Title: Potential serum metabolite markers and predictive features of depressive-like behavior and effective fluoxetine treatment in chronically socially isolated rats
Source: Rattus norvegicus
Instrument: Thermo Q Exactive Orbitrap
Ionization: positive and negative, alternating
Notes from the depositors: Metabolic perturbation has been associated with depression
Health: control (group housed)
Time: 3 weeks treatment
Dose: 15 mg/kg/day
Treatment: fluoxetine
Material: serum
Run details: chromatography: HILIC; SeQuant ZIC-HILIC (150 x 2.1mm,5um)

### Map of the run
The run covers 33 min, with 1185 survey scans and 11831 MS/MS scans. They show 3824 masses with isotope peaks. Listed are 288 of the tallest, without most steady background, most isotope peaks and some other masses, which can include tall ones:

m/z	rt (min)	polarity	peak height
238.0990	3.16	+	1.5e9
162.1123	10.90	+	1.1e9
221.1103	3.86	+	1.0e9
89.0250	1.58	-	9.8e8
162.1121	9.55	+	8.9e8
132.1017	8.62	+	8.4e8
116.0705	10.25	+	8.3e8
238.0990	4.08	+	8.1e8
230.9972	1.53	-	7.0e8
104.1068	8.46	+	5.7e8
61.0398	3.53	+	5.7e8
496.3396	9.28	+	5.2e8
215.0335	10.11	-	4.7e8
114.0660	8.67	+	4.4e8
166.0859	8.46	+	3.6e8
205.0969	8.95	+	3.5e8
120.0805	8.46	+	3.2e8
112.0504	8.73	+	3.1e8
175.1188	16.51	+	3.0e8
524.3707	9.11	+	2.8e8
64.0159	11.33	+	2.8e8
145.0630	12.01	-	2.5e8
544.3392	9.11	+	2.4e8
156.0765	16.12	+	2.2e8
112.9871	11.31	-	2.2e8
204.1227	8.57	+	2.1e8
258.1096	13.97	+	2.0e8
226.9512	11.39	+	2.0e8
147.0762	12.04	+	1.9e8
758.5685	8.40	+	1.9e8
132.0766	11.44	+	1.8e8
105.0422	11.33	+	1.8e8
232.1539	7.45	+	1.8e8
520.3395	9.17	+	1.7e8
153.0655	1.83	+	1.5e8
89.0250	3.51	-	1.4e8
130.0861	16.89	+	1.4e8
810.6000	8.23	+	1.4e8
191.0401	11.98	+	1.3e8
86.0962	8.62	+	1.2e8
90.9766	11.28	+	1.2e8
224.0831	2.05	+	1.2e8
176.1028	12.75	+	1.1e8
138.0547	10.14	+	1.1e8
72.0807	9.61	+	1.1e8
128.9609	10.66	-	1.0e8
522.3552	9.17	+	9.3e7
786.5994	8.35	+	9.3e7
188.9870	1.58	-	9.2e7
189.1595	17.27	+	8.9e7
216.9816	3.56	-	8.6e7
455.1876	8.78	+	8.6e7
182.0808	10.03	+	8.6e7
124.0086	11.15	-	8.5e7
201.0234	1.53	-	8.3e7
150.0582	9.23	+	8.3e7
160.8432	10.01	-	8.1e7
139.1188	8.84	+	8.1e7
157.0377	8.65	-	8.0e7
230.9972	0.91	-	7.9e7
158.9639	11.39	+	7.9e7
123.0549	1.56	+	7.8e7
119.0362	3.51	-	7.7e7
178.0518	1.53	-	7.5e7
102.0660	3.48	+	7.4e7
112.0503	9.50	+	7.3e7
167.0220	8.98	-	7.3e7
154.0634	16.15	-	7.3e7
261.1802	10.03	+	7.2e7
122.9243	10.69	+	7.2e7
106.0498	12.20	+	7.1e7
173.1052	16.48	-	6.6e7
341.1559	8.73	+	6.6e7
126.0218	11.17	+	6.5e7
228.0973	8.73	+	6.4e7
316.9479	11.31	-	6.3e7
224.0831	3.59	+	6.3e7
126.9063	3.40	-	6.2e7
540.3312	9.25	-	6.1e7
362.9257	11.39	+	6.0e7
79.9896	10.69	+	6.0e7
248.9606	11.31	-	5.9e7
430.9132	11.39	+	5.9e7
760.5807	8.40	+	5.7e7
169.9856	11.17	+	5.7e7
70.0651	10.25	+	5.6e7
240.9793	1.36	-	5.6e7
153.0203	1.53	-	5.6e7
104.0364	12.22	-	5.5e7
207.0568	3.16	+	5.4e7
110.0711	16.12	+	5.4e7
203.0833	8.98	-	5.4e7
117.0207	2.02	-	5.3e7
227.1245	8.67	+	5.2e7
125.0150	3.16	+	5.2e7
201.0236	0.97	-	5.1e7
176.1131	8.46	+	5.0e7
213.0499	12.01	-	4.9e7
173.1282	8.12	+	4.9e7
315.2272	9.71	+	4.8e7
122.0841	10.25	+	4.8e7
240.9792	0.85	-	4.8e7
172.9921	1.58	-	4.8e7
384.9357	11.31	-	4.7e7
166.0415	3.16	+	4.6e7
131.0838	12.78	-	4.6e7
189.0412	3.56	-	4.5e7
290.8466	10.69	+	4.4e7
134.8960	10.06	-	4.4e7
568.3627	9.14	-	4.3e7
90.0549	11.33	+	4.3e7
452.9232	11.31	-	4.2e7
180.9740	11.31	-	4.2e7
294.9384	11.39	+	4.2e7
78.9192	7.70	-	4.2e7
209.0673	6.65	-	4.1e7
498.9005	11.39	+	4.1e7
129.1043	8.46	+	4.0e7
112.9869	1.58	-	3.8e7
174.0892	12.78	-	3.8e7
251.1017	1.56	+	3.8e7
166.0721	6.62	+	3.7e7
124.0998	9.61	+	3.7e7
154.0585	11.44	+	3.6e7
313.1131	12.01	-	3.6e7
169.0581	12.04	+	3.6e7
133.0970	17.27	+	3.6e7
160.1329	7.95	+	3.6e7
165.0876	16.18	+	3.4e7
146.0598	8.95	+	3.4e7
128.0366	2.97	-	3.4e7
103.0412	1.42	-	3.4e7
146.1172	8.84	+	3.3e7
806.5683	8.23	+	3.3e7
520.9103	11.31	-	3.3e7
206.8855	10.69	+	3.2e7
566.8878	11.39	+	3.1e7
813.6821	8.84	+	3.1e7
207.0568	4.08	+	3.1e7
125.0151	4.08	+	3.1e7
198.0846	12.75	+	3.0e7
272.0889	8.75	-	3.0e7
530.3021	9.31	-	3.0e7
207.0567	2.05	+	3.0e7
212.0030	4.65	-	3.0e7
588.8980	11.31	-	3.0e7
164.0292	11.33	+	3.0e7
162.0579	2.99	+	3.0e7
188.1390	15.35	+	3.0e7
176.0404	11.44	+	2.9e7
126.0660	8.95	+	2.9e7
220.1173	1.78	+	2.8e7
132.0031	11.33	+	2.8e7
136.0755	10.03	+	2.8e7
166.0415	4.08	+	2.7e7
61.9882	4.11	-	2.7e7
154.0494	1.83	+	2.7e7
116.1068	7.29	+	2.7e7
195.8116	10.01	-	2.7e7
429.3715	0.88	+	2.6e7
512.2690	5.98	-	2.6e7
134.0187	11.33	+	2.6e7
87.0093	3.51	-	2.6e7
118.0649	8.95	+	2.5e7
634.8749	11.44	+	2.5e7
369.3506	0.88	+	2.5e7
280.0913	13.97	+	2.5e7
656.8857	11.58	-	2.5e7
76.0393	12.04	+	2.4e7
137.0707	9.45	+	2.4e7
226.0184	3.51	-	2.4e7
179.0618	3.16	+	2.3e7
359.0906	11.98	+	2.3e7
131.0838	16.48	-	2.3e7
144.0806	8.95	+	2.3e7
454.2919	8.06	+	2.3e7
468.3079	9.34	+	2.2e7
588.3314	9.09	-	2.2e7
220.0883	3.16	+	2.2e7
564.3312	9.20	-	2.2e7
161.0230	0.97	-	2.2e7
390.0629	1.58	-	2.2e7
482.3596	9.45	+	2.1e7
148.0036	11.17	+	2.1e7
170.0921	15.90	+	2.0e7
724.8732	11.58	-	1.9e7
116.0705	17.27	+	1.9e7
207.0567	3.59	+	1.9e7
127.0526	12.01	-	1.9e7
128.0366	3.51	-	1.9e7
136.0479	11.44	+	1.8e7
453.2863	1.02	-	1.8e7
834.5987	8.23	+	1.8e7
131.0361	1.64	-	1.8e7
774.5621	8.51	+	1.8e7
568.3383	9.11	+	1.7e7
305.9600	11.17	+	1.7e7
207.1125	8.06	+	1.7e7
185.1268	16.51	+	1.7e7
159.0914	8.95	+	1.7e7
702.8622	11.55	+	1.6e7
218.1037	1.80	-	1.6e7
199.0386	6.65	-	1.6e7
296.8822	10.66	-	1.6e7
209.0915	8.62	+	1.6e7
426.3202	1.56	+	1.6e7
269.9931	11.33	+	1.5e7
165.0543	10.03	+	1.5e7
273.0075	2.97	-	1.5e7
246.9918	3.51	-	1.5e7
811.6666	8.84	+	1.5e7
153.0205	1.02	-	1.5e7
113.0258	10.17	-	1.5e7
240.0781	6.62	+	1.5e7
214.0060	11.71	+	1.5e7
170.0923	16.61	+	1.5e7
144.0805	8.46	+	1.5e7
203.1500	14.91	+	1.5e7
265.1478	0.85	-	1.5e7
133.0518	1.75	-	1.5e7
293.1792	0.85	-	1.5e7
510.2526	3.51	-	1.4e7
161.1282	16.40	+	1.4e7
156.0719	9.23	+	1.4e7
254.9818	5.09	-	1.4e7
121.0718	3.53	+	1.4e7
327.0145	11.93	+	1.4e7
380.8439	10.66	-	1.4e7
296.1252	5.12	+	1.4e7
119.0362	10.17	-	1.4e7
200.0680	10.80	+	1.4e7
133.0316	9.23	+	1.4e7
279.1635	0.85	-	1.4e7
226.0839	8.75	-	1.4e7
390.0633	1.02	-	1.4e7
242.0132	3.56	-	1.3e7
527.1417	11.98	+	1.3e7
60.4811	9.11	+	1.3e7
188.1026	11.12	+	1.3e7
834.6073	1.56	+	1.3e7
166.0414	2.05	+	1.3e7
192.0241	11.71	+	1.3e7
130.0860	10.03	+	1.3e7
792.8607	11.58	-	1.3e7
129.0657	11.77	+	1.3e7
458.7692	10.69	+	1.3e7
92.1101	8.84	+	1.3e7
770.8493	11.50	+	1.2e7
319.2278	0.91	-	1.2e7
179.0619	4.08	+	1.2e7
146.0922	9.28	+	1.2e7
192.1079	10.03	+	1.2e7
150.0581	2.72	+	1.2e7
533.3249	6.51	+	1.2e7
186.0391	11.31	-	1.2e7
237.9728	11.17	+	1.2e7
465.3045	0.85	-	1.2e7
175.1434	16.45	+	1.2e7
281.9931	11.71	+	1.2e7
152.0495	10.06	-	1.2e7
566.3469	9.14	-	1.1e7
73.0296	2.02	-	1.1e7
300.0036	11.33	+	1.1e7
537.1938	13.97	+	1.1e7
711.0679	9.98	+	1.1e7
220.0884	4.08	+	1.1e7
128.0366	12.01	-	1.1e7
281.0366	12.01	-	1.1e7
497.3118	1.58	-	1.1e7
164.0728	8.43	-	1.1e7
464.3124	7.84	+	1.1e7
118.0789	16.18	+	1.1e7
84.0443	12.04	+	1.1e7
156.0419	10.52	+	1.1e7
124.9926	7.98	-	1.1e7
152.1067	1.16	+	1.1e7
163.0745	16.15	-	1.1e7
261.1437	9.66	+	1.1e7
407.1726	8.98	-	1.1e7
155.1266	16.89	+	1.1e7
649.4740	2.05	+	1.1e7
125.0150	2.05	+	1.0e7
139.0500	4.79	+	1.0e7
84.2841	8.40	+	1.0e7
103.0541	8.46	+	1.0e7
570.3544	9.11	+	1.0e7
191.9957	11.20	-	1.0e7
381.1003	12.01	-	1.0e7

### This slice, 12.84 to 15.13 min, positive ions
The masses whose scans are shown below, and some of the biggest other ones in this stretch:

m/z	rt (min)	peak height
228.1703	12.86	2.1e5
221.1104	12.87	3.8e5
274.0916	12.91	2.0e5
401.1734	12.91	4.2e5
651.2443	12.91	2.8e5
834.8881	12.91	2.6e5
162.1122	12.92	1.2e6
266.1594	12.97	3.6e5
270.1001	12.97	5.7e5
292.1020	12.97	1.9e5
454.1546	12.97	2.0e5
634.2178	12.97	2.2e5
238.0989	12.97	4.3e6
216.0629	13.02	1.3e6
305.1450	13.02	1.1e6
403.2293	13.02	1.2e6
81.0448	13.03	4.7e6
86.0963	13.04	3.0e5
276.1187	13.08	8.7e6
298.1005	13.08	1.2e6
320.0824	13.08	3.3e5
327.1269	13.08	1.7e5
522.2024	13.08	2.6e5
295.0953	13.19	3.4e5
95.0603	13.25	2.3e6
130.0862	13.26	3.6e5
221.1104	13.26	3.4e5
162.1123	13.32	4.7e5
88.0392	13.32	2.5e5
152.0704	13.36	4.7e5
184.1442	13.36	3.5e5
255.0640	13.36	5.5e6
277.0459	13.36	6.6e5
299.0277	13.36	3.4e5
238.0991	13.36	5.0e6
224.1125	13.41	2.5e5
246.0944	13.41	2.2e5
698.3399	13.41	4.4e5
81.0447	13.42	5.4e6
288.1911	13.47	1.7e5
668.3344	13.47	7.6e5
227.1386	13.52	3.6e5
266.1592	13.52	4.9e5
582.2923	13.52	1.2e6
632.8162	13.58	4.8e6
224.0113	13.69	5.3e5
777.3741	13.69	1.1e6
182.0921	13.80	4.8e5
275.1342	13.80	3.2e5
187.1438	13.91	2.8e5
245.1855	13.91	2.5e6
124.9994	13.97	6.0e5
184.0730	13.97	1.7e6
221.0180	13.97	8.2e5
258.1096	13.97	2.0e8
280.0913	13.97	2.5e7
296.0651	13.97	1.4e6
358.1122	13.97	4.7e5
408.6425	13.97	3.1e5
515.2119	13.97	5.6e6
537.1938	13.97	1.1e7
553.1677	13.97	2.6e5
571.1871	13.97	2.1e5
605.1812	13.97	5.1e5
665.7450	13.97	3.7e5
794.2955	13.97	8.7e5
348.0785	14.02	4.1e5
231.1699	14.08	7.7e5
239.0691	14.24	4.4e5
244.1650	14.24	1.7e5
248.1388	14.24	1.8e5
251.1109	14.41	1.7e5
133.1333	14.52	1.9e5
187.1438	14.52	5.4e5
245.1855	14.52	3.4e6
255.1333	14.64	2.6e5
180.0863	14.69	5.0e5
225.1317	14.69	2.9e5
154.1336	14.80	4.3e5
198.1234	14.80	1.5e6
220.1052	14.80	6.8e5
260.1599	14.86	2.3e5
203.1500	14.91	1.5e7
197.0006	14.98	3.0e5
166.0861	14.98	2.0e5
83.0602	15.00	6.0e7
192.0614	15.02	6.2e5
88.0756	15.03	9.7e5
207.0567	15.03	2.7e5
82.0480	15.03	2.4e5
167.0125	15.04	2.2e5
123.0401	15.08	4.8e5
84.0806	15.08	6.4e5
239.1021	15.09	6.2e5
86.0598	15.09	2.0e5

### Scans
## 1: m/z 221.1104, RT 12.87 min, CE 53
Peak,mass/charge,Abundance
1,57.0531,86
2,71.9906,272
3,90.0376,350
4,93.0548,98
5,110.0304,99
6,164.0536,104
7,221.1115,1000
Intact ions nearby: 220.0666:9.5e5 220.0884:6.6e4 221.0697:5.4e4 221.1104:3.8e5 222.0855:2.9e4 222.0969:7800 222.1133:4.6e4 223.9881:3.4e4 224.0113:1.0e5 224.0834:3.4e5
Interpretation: Xylazine, Cc1cccc(C)c1NC1=NCCCS1 or a close isomer (C12H16N2S, [M+H]+). Confidence 0.91. Class: Benzene and substituted derivatives.
Structure candidates for C12H16N2S [M+H]+, most likely first: Xylazine, Cc1cccc(C)c1NC1=NCCCS1 (0.45) | none of these (0.55)
Peak assignments: 71.9906: C2H2NS+ | 90.0376: C3H8NS+ | 164.0536: C9H10NS+ (C3H7N lost) | 221.1115: C12H17N2S+ precursor

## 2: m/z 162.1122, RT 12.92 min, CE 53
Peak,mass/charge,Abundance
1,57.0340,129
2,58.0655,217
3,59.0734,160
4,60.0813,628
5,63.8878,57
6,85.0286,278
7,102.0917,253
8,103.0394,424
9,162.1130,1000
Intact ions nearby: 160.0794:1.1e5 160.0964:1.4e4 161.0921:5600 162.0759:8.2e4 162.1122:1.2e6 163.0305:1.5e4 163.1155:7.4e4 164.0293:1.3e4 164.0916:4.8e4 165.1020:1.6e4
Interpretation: Ion formula C7H16NO3+; adduct and structure open. Confidence 1.00. Class: Organonitrogen compounds.
Peak assignments: 57.0340: C3H5O+ | 58.0655: C3H8N+ | 60.0813: C3H10N+ | 85.0286: C4H5O2+ | 102.0917: C5H12NO+ (C2H4O2 lost) | 103.0394: C4H7O3+ (C3H9N lost) | 162.1130: C7H16NO3+ precursor

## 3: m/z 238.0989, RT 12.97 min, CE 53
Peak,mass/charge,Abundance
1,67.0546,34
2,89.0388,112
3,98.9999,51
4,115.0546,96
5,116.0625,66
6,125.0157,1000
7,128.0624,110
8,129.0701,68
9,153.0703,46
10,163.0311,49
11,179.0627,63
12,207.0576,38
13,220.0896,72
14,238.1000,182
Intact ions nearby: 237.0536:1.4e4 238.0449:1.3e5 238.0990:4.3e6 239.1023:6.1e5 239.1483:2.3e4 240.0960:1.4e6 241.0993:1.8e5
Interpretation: C13H16ClNO, seen as [M+H]+. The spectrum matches Ketamine, CNC1(c2ccccc2Cl)CCCCC1=O (MSI level 2). No standard was run, so an isomer is possible. (Benzenoids > Benzene and substituted derivatives).
Peak assignments: 67.0546: C5H7+ | 89.0388: C7H5+ | 98.9999: C5H4Cl+ | 115.0546: C9H7+ | 125.0157: C7H6Cl+ chlorobenzyl | 128.0624: C10H8+• | 129.0701: C10H9+ | 163.0311: C10H8Cl+ (C3H9NO lost) | 238.1000: C13H17ClNO+ precursor

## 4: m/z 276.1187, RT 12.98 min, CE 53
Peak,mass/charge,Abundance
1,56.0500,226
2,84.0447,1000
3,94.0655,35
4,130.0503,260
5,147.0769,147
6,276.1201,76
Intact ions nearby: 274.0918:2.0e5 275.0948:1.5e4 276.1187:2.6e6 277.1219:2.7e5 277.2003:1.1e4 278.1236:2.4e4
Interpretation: Level 3: C10H17N3O6 | [M+H]+ | gamma-Glutamylglutamine or isomer | NC(=O)CCC(NC(=O)CCC(N)C(=O)O)C(=O)O Alternative with the same formula: Glu-Gln (NC(=O)CCC(NC(=O)C(N)CCC(=O)O)C(=O)O). Compound class: Organic acids and derivatives / Carboxylic acids and derivatives.
Peak assignments: 84.0447: C4H6NO+ | 130.0503: C5H8NO3+ | 147.0769: C5H11N2O3+ | 276.1201: C10H18N3O6+ precursor

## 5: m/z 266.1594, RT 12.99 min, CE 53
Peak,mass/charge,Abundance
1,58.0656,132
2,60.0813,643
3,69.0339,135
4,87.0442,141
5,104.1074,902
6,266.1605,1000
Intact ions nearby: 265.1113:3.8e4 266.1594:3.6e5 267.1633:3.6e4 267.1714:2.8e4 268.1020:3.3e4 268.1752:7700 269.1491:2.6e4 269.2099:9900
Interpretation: Ion formula C11H24NO6+; adduct and structure open. Confidence 1.00. Class: Organooxygen compounds.
Peak assignments: 58.0656: C3H8N+ | 60.0813: C3H10N+ | 69.0339: C4H5O+ | 87.0442: C4H7O2+ | 104.1074: C5H14NO+ | 266.1605: C11H24NO6+ precursor

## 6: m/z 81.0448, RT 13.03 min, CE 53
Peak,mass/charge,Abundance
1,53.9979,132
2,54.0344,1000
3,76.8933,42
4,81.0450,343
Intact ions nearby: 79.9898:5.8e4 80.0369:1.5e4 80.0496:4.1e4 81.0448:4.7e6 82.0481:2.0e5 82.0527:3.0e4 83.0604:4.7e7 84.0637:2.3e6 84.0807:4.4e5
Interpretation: Ion formula C4H5N2+; adduct and structure open. Confidence 0.99.
Structure candidates for C4H4N2 [M+H]+, most likely first: Pyrimidine, c1cncnc1 (0.07) | Pyrazine, c1cnccn1 (0.07) | none of these (0.86)
Peak assignments: 54.0344: C3H4N+ (HCN lost) | 81.0450: C4H5N2+ precursor

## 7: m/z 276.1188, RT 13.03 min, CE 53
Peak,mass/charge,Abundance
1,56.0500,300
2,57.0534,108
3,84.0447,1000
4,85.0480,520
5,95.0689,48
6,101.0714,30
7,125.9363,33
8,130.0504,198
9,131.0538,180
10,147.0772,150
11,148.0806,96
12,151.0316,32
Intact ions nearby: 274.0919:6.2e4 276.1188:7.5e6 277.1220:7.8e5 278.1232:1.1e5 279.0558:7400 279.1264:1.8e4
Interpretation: Likely formula C10H17N3O6 ([M+H]+, ion C10H18N3O6+). Confidence 1.00. Class: Carboxylic acids and derivatives.
Peak assignments: 56.0500: C3H6N+ | 84.0447: C4H6NO+ | 130.0504: C5H8NO3+ | 147.0772: C5H11N2O3+

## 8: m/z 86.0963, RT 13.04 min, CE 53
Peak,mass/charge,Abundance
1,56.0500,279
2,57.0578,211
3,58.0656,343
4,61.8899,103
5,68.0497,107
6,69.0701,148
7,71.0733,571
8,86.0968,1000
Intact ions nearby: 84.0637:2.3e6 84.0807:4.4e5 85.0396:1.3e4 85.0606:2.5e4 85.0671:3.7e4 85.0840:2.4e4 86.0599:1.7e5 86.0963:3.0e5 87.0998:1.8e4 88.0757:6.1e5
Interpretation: Ion formula C5H12N+; adduct and structure open. Confidence 1.00.
Peak assignments: 56.0500: C3H6N+ (C2H6 lost) | 58.0656: C3H8N+ (C2H4 lost) | 69.0701: C5H9+ (NH3 lost) | 86.0968: C5H12N+ precursor

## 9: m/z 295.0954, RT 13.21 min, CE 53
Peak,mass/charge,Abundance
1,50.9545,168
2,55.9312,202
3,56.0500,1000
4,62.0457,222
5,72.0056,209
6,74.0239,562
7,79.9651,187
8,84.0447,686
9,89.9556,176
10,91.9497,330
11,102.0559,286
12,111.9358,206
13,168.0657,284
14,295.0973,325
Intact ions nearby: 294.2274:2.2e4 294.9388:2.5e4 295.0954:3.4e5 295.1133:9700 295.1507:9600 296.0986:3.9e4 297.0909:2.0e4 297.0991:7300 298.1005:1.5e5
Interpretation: Ranked ion formulas (unconfirmed): C10H19N2O6S+, score 0.23.

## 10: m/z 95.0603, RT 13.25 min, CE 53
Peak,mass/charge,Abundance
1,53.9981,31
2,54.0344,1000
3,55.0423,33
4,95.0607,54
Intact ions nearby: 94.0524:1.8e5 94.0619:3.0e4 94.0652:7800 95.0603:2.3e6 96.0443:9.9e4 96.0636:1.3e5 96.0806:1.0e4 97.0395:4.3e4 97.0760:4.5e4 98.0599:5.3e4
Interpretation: Ion formula C5H7N2+; adduct and structure open. Confidence 1.00.
Peak assignments: 54.0344: C3H4N+ (C2H3N lost) | 95.0607: C5H7N2+ precursor

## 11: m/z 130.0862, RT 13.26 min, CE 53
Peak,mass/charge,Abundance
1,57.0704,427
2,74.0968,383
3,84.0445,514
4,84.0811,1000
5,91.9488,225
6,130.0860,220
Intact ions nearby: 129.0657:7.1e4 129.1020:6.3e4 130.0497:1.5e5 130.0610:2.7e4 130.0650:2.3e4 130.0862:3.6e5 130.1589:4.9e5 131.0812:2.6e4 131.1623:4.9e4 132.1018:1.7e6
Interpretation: Likely formula C6H11NO2 ([M+H]+, ion C6H12NO2+). Confidence 0.92.
Structure candidates for C6H11NO2 [M+H]+, most likely first: Pipecolic acid, O=C(O)C1CCCCN1 (0.20) | cycloleucine, NC1(C(=O)O)CCCC1 (0.04) | 2-imino-3-methylpentanoic acid, CCC(C)C(=N)C(=O)O (0.04) | N-(2-methylpropyl)-2-oxoacetamide, CC(C)CNC(=O)C=O (0.03) | none of these (0.69)
Peak assignments: 57.0704: C4H9+ (C2H3NO2 lost) | 74.0968: C4H12N+ (C2O2 lost) | 84.0445: C4H6NO+ (C2H6O lost) | 84.0811: C5H10N+ (CH2O2 lost) | 130.0860: C6H12NO2+ precursor

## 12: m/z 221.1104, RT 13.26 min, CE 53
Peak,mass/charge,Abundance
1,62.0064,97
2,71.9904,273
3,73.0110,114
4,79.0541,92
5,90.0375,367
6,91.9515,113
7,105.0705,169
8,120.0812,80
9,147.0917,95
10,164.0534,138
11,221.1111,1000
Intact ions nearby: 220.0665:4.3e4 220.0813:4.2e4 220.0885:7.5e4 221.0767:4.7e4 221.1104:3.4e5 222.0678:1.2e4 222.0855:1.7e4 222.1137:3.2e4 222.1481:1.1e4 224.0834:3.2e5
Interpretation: [M+H]+ of C12H16N2S. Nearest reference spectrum Xylazine, Cc1cccc(C)c1NC1=NCCCS1; the fit is partial, so an isomer is as likely. (Benzene and substituted derivatives).
Peak assignments: 62.0064: CH4NS+ | 71.9904: C2H2NS+ | 73.0110: C3H5S+ | 90.0375: C3H8NS+ | 105.0705: C8H9+ | 120.0812: C8H10N+ | 147.0917: C9H11N2+ (C3H6S lost) | 164.0534: C9H10NS+ (C3H7N lost) | 221.1111: C12H17N2S+ precursor

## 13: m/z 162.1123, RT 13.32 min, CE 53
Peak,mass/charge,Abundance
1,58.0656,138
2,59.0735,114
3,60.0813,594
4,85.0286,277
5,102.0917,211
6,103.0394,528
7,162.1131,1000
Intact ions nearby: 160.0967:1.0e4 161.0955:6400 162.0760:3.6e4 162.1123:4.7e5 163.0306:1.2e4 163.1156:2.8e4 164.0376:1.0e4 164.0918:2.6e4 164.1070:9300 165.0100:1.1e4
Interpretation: Ion formula C7H16NO3+; adduct and structure open. Confidence 1.00. Class: Organonitrogen compounds.
Peak assignments: 58.0656: C3H8N+ | 60.0813: C3H10N+ | 85.0286: C4H5O2+ | 102.0917: C5H12NO+ (C2H4O2 lost) | 103.0394: C4H7O3+ (C3H9N lost) | 162.1131: C7H16NO3+ precursor

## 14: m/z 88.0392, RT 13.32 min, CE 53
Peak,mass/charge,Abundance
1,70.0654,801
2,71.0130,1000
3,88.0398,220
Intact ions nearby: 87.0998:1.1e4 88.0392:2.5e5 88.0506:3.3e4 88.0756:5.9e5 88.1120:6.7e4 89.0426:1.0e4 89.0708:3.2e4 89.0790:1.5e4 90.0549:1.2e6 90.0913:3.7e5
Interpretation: Ion formula C3H6NO2+; adduct and structure open. Confidence 0.99.
Peak assignments: 71.0130: C3H3O2+ (NH3 lost) | 88.0398: C3H6NO2+ precursor

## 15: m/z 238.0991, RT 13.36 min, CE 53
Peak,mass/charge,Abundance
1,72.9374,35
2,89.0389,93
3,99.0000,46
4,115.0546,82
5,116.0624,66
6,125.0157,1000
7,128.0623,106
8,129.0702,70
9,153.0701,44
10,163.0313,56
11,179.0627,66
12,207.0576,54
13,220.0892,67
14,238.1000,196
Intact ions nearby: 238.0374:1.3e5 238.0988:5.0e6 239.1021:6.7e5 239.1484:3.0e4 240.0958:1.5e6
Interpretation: [M+H]+, C13H16ClNO, C1CCC(NC)(c2ccccc2Cl)C(=O)C1, Ketamine [level 2] Isomers are not excluded.
Peak assignments: 89.0389: C7H5+ | 99.0000: C5H4Cl+ | 115.0546: C9H7+ | 125.0157: C7H6Cl+ chlorobenzyl | 128.0623: C10H8+• | 129.0702: C10H9+ | 163.0313: C10H8Cl+ (C3H9NO lost) | 238.1000: C13H17ClNO+ precursor

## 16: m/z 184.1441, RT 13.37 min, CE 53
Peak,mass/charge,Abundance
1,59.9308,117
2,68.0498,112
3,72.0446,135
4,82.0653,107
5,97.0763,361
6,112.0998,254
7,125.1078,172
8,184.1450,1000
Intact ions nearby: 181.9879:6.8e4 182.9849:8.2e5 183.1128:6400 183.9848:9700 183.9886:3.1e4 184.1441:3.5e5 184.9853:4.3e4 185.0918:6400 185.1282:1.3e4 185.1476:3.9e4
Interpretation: Ion formula C9H18N3O+; adduct and structure open. Confidence 0.92.
Peak assignments: 68.0498: C4H6N+ | 72.0446: C3H6NO+ | 82.0653: C5H8N+ | 97.0763: C5H9N2+ (C4H9NO lost) | 125.1078: C7H13N2+ (C2H5NO lost) | 184.1450: C9H18N3O+ precursor

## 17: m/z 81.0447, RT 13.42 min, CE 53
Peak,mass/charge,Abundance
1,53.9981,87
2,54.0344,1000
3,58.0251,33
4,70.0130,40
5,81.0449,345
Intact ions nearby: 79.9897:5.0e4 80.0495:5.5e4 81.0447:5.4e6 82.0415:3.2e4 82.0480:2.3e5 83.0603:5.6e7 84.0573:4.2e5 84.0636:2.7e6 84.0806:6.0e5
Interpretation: Ion formula C4H5N2+; adduct and structure open. Confidence 0.99.
Structure candidates for C4H4N2 [M+H]+, most likely first: Pyrimidine, c1cncnc1 (0.07) | Pyrazine, c1cnccn1 (0.07) | none of these (0.86)
Peak assignments: 54.0344: C3H4N+ (HCN lost) | 81.0449: C4H5N2+ precursor

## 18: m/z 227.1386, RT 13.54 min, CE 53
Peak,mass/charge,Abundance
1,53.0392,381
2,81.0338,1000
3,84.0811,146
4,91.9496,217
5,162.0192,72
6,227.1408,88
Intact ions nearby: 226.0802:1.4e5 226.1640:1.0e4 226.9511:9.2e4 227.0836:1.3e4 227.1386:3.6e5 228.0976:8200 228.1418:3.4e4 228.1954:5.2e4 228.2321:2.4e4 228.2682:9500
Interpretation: Likely formula C11H18N2O3 ([M+H]+, ion C11H19N2O3+). Confidence 0.94. Class: Carboxylic acids and derivatives.
Structure candidates for C11H18N2O3 [M+H]+, most likely first: 2-amino-6-(furan-2-ylmethylamino)hexanoic acid, NC(CCCCNCc1ccco1)C(=O)O (0.44) | 6-amino-2-(furan-2-ylmethylamino)hexanoic acid, NCCCCC(NCc1ccco1)C(=O)O (0.10) | N6-(1-Methylcycloprop-2-enecarboxamido)lysine (CpK), CC1(C(=O)NCCCCC(N)C(=O)O)C=C1 (0.07) | none of these (0.39)
Peak assignments: 53.0392: C4H5+ | 81.0338: C5H5O+ | 84.0811: C5H10N+ | 227.1408: C11H19N2O3+ precursor

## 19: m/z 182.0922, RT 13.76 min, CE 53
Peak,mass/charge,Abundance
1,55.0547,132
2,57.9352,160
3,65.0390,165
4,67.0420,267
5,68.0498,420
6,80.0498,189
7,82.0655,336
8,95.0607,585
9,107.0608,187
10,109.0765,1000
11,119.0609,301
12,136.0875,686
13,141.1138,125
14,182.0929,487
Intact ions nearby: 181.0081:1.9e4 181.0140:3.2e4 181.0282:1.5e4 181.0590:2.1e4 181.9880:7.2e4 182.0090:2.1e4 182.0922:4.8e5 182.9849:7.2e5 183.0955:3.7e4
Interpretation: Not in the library, but it fragments like histidine (NC(Cc1cnc[nH]1)C(=O)O) offset by +26.0157 = +C2H2. Ion C8H12N3O2+, neutral C8H11N3O2. The formula is firmer than the structure.
Peak assignments: 68.0498: C4H6N+ | 80.0498: C5H6N+ | 82.0655: C5H8N+ | 95.0607: C5H7N2+ (C3H5NO2 lost) | 107.0608: C6H7N2+ (C2H5NO2 lost) | 109.0765: C6H9N2+ (C2H3NO2 lost) | 119.0609: C7H7N2+ (CH5NO2 lost) | 136.0875: C7H10N3+ (CH2O2 lost) | 182.0929: C8H12N3O2+ precursor

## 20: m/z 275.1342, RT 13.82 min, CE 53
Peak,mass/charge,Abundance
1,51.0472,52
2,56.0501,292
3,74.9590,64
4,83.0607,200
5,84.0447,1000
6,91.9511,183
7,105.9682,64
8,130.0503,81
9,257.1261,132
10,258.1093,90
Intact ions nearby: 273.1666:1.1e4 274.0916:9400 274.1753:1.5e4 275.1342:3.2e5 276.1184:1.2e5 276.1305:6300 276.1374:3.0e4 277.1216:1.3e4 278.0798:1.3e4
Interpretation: Likely formula C10H18N4O5 ([M+H]+, ion C10H19N4O5+). Confidence 0.95. Class: Carboxylic acids and derivatives.
Structure candidates for C10H18N4O5 [M+H]+, most likely first: H-Gln-Gln-OH, NC(=O)CCC(N)C(=O)NC(CCC(N)=O)C(=O)O (0.17) | Glutaminyl-Gamma-glutamate, NC(=O)CCC(N)C(=O)NC(=O)CCC(N)C(=O)O (0.03) | none of these (0.80)
Peak assignments: 56.0501: C3H6N+ | 83.0607: C4H7N2+ | 84.0447: C4H6NO+ | 130.0503: C5H8NO3+ | 257.1261: C10H17N4O4+ (H2O lost) | 258.1093: C10H16N3O5+ (NH3 lost)

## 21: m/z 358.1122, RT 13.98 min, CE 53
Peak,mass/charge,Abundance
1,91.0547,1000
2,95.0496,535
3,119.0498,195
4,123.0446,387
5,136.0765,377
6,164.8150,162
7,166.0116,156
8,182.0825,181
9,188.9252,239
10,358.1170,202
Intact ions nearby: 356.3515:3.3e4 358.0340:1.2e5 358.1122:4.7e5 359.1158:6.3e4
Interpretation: Ion formula C15H20NO9+; adduct and structure open. Confidence 0.92. Class: Carboxylic acids and derivatives.
Peak assignments: 91.0547: C7H7+ | 95.0496: C6H7O+ | 119.0498: C8H7O+ | 123.0446: C7H7O2+ | 136.0765: C8H10NO+ | 182.0825: C9H12NO3+ | 358.1170: C15H20NO9+ precursor

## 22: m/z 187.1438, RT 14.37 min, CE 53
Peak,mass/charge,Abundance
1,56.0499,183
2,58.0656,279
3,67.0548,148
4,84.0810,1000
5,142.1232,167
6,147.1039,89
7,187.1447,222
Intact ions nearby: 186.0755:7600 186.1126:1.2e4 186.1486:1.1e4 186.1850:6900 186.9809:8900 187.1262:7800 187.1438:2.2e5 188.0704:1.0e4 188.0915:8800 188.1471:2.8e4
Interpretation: Ion formula C9H19N2O2+; adduct and structure open. Confidence 1.00.
Peak assignments: 56.0499: C3H6N+ | 58.0656: C3H8N+ | 67.0548: C5H7+ | 84.0810: C5H10N+ | 142.1232: C8H16NO+ (CH3NO lost) | 187.1447: C9H19N2O2+ precursor

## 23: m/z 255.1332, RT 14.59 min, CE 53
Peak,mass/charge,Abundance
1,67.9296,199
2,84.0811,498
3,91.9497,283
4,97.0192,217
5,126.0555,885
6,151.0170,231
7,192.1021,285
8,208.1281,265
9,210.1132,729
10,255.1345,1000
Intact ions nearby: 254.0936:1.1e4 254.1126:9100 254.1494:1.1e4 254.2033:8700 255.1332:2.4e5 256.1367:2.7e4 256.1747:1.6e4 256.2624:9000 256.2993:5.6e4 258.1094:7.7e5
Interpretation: Likely formula C12H18N2O4 ([M+H]+, ion C12H19N2O4+). Confidence 0.93. Class: Carboxylic acids and derivatives.
Peak assignments: 84.0811: C5H10N+ | 126.0555: C6H8NO2+ | 192.1021: C11H14NO2+ (CH5NO2 lost) | 210.1132: C11H16NO3+ (CH3NO lost) | 255.1345: C12H19N2O4+ precursor

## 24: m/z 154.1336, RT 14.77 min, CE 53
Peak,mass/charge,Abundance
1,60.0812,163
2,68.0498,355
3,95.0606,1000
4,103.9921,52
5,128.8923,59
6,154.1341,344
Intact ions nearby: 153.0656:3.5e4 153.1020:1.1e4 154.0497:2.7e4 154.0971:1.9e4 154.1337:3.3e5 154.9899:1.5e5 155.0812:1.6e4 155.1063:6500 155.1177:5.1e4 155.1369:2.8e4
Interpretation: Ion formula C8H16N3+; adduct and structure open. Possibly formed in the source. Confidence 1.00.
Peak assignments: 60.0812: C3H10N+ (C5H6N2 lost) | 68.0498: C4H6N+ (C4H10N2 lost) | 95.0606: C5H7N2+ (C3H9N lost) | 154.1341: C8H16N3+ precursor

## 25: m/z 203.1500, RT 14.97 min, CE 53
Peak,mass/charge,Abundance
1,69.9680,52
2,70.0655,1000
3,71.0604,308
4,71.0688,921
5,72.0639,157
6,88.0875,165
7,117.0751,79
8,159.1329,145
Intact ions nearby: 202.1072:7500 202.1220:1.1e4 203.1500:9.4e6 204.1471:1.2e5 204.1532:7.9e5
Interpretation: Likely formula C8H18N4O2 ([M+H]+, ion C8H19N4O2+). Confidence 0.97. Class: Carboxylic acids and derivatives.
Structure candidates for C8H18N4O2 [M+H]+, most likely first: Symmetric dimethylarginine, CN=C(NC)NCCCC(N)C(=O)O (0.38) | C[N+](C)=C(N)NCCCC(N)C(=O)[O-] (0.05) | none of these (0.57)
Peak assignments: 70.0655: C4H8N+ | 71.0604: C3H7N2+ | 88.0875: C3H10N3+

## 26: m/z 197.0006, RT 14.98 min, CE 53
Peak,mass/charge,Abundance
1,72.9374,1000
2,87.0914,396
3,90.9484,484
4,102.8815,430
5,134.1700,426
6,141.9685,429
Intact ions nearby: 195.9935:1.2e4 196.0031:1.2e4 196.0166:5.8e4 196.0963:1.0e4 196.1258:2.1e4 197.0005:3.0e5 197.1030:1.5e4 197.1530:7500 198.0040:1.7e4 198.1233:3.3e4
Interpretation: Reads as inorganic or metal-containing ion. Confidence 0.65.

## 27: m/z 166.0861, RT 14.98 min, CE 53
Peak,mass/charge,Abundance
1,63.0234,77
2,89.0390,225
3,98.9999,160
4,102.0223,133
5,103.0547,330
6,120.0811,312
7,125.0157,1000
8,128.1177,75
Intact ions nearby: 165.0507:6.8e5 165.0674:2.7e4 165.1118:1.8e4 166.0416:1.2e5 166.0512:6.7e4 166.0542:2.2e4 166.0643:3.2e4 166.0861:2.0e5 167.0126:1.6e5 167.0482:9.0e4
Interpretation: Ion formula probably C9H12NO2+. The call may need more than this one scan. Much of the strong signal is not assigned to this ion. The spectrum may be mixed.

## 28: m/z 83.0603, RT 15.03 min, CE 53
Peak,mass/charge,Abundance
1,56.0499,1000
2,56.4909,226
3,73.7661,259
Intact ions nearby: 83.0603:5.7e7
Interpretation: Ion formula C4H7N2+; adduct and structure open. A better scan would help confirm this. Confidence 0.98.
Structure candidates for C4H6N2 [M+H]+, most likely first: Fomepizole, Cc1cn[nH]c1 (0.10) | none of these (0.90)
Peak assignments: 56.0499: C3H6N+ (HCN lost)

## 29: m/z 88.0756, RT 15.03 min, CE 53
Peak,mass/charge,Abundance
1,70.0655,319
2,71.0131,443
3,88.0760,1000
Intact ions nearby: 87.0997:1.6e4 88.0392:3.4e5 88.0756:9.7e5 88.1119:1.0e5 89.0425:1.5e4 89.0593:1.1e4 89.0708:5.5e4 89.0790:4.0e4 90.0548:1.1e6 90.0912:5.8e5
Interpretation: Likely formula C4H9NO ([M+H]+, ion C4H10NO+).

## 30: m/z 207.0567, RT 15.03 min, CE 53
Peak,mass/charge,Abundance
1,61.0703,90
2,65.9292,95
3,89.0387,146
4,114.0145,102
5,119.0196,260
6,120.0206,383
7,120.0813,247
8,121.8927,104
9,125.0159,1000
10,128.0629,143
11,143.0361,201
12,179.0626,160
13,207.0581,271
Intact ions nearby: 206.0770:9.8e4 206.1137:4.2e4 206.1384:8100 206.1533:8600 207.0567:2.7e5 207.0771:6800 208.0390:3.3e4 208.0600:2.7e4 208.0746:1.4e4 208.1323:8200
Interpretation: Ranked ion formulas (unconfirmed): C11H12O2P+, score 0.08. Neutral losses: CO to 179.0626.

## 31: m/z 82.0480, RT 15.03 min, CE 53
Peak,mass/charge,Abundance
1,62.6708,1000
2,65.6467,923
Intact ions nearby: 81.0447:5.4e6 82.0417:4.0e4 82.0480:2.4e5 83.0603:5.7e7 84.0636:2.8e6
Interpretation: Ion formula C4H5N2+; adduct and structure open. The selected precursor is its M+1 isotope peak.

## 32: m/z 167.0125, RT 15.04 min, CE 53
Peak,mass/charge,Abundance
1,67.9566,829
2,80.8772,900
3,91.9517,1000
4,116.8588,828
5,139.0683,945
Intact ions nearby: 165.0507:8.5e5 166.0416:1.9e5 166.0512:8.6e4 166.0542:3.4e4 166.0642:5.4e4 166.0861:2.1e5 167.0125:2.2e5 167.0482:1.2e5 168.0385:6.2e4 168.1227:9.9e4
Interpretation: Reads as inorganic or metal-containing ion. Confidence 0.65.

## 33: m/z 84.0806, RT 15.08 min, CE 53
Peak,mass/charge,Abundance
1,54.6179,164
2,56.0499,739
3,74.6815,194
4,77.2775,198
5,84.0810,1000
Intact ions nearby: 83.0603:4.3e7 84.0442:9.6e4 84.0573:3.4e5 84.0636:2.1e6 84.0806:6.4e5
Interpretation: Ion formula C5H10N+; adduct and structure open. A better scan would help confirm this. Confidence 0.98. The spectrum may be mixed.
Structure candidates for C5H9N [M+H]+, most likely first: Pentanenitrile, CCCCC#N (0.14) | 2-Methylbutyronitrile, CCC(C)C#N (0.03) | none of these (0.83)
Peak assignments: 56.0499: C3H6N+ (C2H4 lost) | 84.0810: C5H10N+ precursor

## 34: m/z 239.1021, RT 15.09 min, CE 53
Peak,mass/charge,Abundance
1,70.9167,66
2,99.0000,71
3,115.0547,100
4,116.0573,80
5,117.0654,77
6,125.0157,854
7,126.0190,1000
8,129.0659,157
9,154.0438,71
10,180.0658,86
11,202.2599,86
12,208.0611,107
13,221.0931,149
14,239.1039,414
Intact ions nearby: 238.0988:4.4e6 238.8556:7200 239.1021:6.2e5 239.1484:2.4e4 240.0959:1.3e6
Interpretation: Ion formula C13H17ClNO+; adduct and structure open. The selected precursor is its M+1 isotope peak.

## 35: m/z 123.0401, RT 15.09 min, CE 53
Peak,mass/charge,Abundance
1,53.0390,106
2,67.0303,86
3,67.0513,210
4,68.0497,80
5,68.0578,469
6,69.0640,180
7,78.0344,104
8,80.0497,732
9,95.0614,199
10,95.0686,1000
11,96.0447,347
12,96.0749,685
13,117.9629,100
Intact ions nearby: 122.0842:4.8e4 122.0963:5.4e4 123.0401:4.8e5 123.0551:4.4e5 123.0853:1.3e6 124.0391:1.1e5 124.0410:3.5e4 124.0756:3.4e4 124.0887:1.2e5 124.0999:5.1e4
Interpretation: Unknown. The spectrum may be mixed.

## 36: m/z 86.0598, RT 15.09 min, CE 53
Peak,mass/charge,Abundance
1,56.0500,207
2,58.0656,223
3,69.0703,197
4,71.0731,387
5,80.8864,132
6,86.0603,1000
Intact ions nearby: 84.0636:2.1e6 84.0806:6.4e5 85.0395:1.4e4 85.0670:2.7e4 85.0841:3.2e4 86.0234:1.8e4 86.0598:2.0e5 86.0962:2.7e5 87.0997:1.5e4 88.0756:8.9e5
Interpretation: Likely formula C4H7NO ([M+H]+, ion C4H8NO+). The spectrum may be mixed.

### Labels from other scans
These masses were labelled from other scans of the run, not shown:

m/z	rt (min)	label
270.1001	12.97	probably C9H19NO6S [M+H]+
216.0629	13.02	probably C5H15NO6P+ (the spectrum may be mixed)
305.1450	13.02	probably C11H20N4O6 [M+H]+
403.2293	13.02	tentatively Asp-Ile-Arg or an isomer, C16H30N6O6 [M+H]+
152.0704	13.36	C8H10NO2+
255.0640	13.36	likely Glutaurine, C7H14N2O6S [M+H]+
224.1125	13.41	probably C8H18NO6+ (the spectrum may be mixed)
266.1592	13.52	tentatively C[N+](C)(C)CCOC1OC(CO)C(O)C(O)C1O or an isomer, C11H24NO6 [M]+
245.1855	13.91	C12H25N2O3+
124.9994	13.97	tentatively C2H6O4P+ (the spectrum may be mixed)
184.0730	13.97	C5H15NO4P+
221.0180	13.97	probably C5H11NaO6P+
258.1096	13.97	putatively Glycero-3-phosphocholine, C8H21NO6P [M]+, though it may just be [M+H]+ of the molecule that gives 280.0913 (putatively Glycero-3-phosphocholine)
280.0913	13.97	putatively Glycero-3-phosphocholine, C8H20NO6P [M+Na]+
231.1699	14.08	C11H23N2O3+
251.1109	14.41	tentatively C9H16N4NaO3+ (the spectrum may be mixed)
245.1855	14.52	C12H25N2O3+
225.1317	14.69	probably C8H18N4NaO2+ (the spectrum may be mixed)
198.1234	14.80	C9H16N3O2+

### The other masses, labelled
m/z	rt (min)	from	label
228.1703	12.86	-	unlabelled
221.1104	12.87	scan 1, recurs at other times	Xylazine or an isomer, C12H16N2S [M+H]+ (perhaps background, or a peak's tail)
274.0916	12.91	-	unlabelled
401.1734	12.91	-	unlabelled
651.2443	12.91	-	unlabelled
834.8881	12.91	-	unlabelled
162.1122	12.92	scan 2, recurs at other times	C7H16NO3+ (perhaps background, or a peak's tail)
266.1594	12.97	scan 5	C11H24NO6+
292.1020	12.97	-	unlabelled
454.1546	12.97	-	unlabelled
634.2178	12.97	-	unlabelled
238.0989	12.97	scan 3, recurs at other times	putatively Ketamine, C13H16ClNO [M+H]+ (perhaps background, or a peak's tail)
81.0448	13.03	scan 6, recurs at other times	C4H5N2+ (perhaps background, or a peak's tail)
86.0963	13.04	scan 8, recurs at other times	C5H12N+ (perhaps background, or a peak's tail)
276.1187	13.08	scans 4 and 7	tentatively gamma-Glutamylglutamine or an isomer, C10H17N3O6 [M+H]+
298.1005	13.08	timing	probably [M+Na]+ of the molecule that gives 276.1187 (tentatively gamma-Glutamylglutamine or an isomer)
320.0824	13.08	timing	probably [M+2Na-H]+ of the molecule that gives 276.1187 (tentatively gamma-Glutamylglutamine or an isomer)
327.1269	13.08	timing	probably [M+Na]+ of the molecule that gives 305.1450 (C11H20N4O6)
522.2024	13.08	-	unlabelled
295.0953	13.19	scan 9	unlabelled
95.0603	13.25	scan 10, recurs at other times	C5H7N2+ (perhaps background, or a peak's tail)
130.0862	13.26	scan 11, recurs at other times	probably C6H11NO2 [M+H]+ (perhaps background, or a peak's tail)
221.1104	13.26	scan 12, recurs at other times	tentatively Xylazine or an isomer, C12H16N2S [M+H]+ (perhaps background, or a peak's tail)
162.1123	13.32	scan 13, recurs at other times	C7H16NO3+ (perhaps background, or a peak's tail)
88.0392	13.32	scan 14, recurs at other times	C3H6NO2+ (perhaps background, or a peak's tail)
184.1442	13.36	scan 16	C9H18N3O+
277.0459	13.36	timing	probably [M+Na]+ of the molecule that gives 255.0640 (likely Glutaurine)
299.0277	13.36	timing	probably [M+2Na-H]+ of the molecule that gives 255.0640 (likely Glutaurine)
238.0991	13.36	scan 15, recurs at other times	putatively Ketamine, C13H16ClNO [M+H]+ (perhaps background, or a peak's tail)
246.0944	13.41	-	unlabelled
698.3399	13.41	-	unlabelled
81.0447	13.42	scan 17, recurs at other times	C4H5N2+ (perhaps background, or a peak's tail)
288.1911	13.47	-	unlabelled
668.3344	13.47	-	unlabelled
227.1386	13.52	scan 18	probably C11H18N2O3 [M+H]+
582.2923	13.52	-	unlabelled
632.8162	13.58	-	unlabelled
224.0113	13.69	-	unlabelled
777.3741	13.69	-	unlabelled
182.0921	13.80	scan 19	C8H12N3O2+
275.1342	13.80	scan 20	probably C10H18N4O5 [M+H]+
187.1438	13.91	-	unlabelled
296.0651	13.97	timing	probably [M+K]+ of the molecule that gives 280.0913 (putatively Glycero-3-phosphocholine)
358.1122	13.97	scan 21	C15H20NO9+
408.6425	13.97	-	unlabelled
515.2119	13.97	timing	probably [2M+H]+ of the molecule that gives 280.0913 (putatively Glycero-3-phosphocholine)
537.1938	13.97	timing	probably [2M+Na]+ of the molecule that gives 280.0913 (putatively Glycero-3-phosphocholine)
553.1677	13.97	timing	probably [2M+K]+ of the molecule that gives 280.0913 (putatively Glycero-3-phosphocholine)
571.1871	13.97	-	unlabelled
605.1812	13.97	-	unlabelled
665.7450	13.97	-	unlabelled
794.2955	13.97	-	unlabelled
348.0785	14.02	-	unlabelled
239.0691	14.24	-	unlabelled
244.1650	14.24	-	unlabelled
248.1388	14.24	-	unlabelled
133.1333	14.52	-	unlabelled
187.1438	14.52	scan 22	C9H19N2O2+
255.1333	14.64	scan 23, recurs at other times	probably C12H18N2O4 [M+H]+ (perhaps background, or a peak's tail)
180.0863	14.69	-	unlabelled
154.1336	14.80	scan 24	C8H16N3+
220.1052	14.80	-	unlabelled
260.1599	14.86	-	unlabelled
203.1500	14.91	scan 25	probably C8H18N4O2 [M+H]+
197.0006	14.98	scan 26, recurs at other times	probably an inorganic or metal-containing ion (perhaps background, or a peak's tail)
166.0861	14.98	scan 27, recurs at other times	tentatively C9H12NO2+ (the spectrum may be mixed) (perhaps background, or a peak's tail)
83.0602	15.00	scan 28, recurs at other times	probably C4H7N2+ (perhaps background, or a peak's tail)
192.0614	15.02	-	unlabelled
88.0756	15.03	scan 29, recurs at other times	probably C4H9NO [M+H]+ (perhaps background, or a peak's tail)
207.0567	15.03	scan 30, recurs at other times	unlabelled (perhaps background, or a peak's tail)
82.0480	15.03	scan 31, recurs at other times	perhaps an isotope peak of C4H5N2+ (perhaps background, or a peak's tail)
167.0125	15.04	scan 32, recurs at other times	probably an inorganic or metal-containing ion (perhaps background, or a peak's tail)
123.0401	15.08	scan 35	unlabelled
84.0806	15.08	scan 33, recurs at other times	probably C5H10N+ (the spectrum may be mixed) (perhaps background, or a peak's tail)
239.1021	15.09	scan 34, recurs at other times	perhaps an isotope peak of C13H17ClNO+ (perhaps background, or a peak's tail)
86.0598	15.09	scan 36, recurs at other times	probably C4H7NO [M+H]+ (the spectrum may be mixed) (perhaps background, or a peak's tail)

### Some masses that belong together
- At 13.02 min, 2 masses probably come from one molecule, C11H20N4O6: 305.1450 [M+H]+ and 327.1269 [M+Na]+.
- At 13.08 min, 3 masses probably come from one molecule, tentatively gamma-Glutamylglutamine or an isomer (C10H17N3O6): 276.1187 [M+H]+, 298.1005 [M+Na]+ and 320.0824 [M+2Na-H]+.
- At 13.36 min, 3 masses probably come from one molecule, likely Glutaurine (C7H14N2O6S): 255.0640 [M+H]+, 277.0459 [M+Na]+ and 299.0277 [M+2Na-H]+.
- At 13.97 min, 5 masses probably come from one molecule, putatively Glycero-3-phosphocholine (C8H20NO6P): 280.0913 [M+Na]+, 296.0651 [M+K]+, 515.2119 [2M+H]+, 537.1938 [2M+Na]+ and 553.1677 [2M+K]+.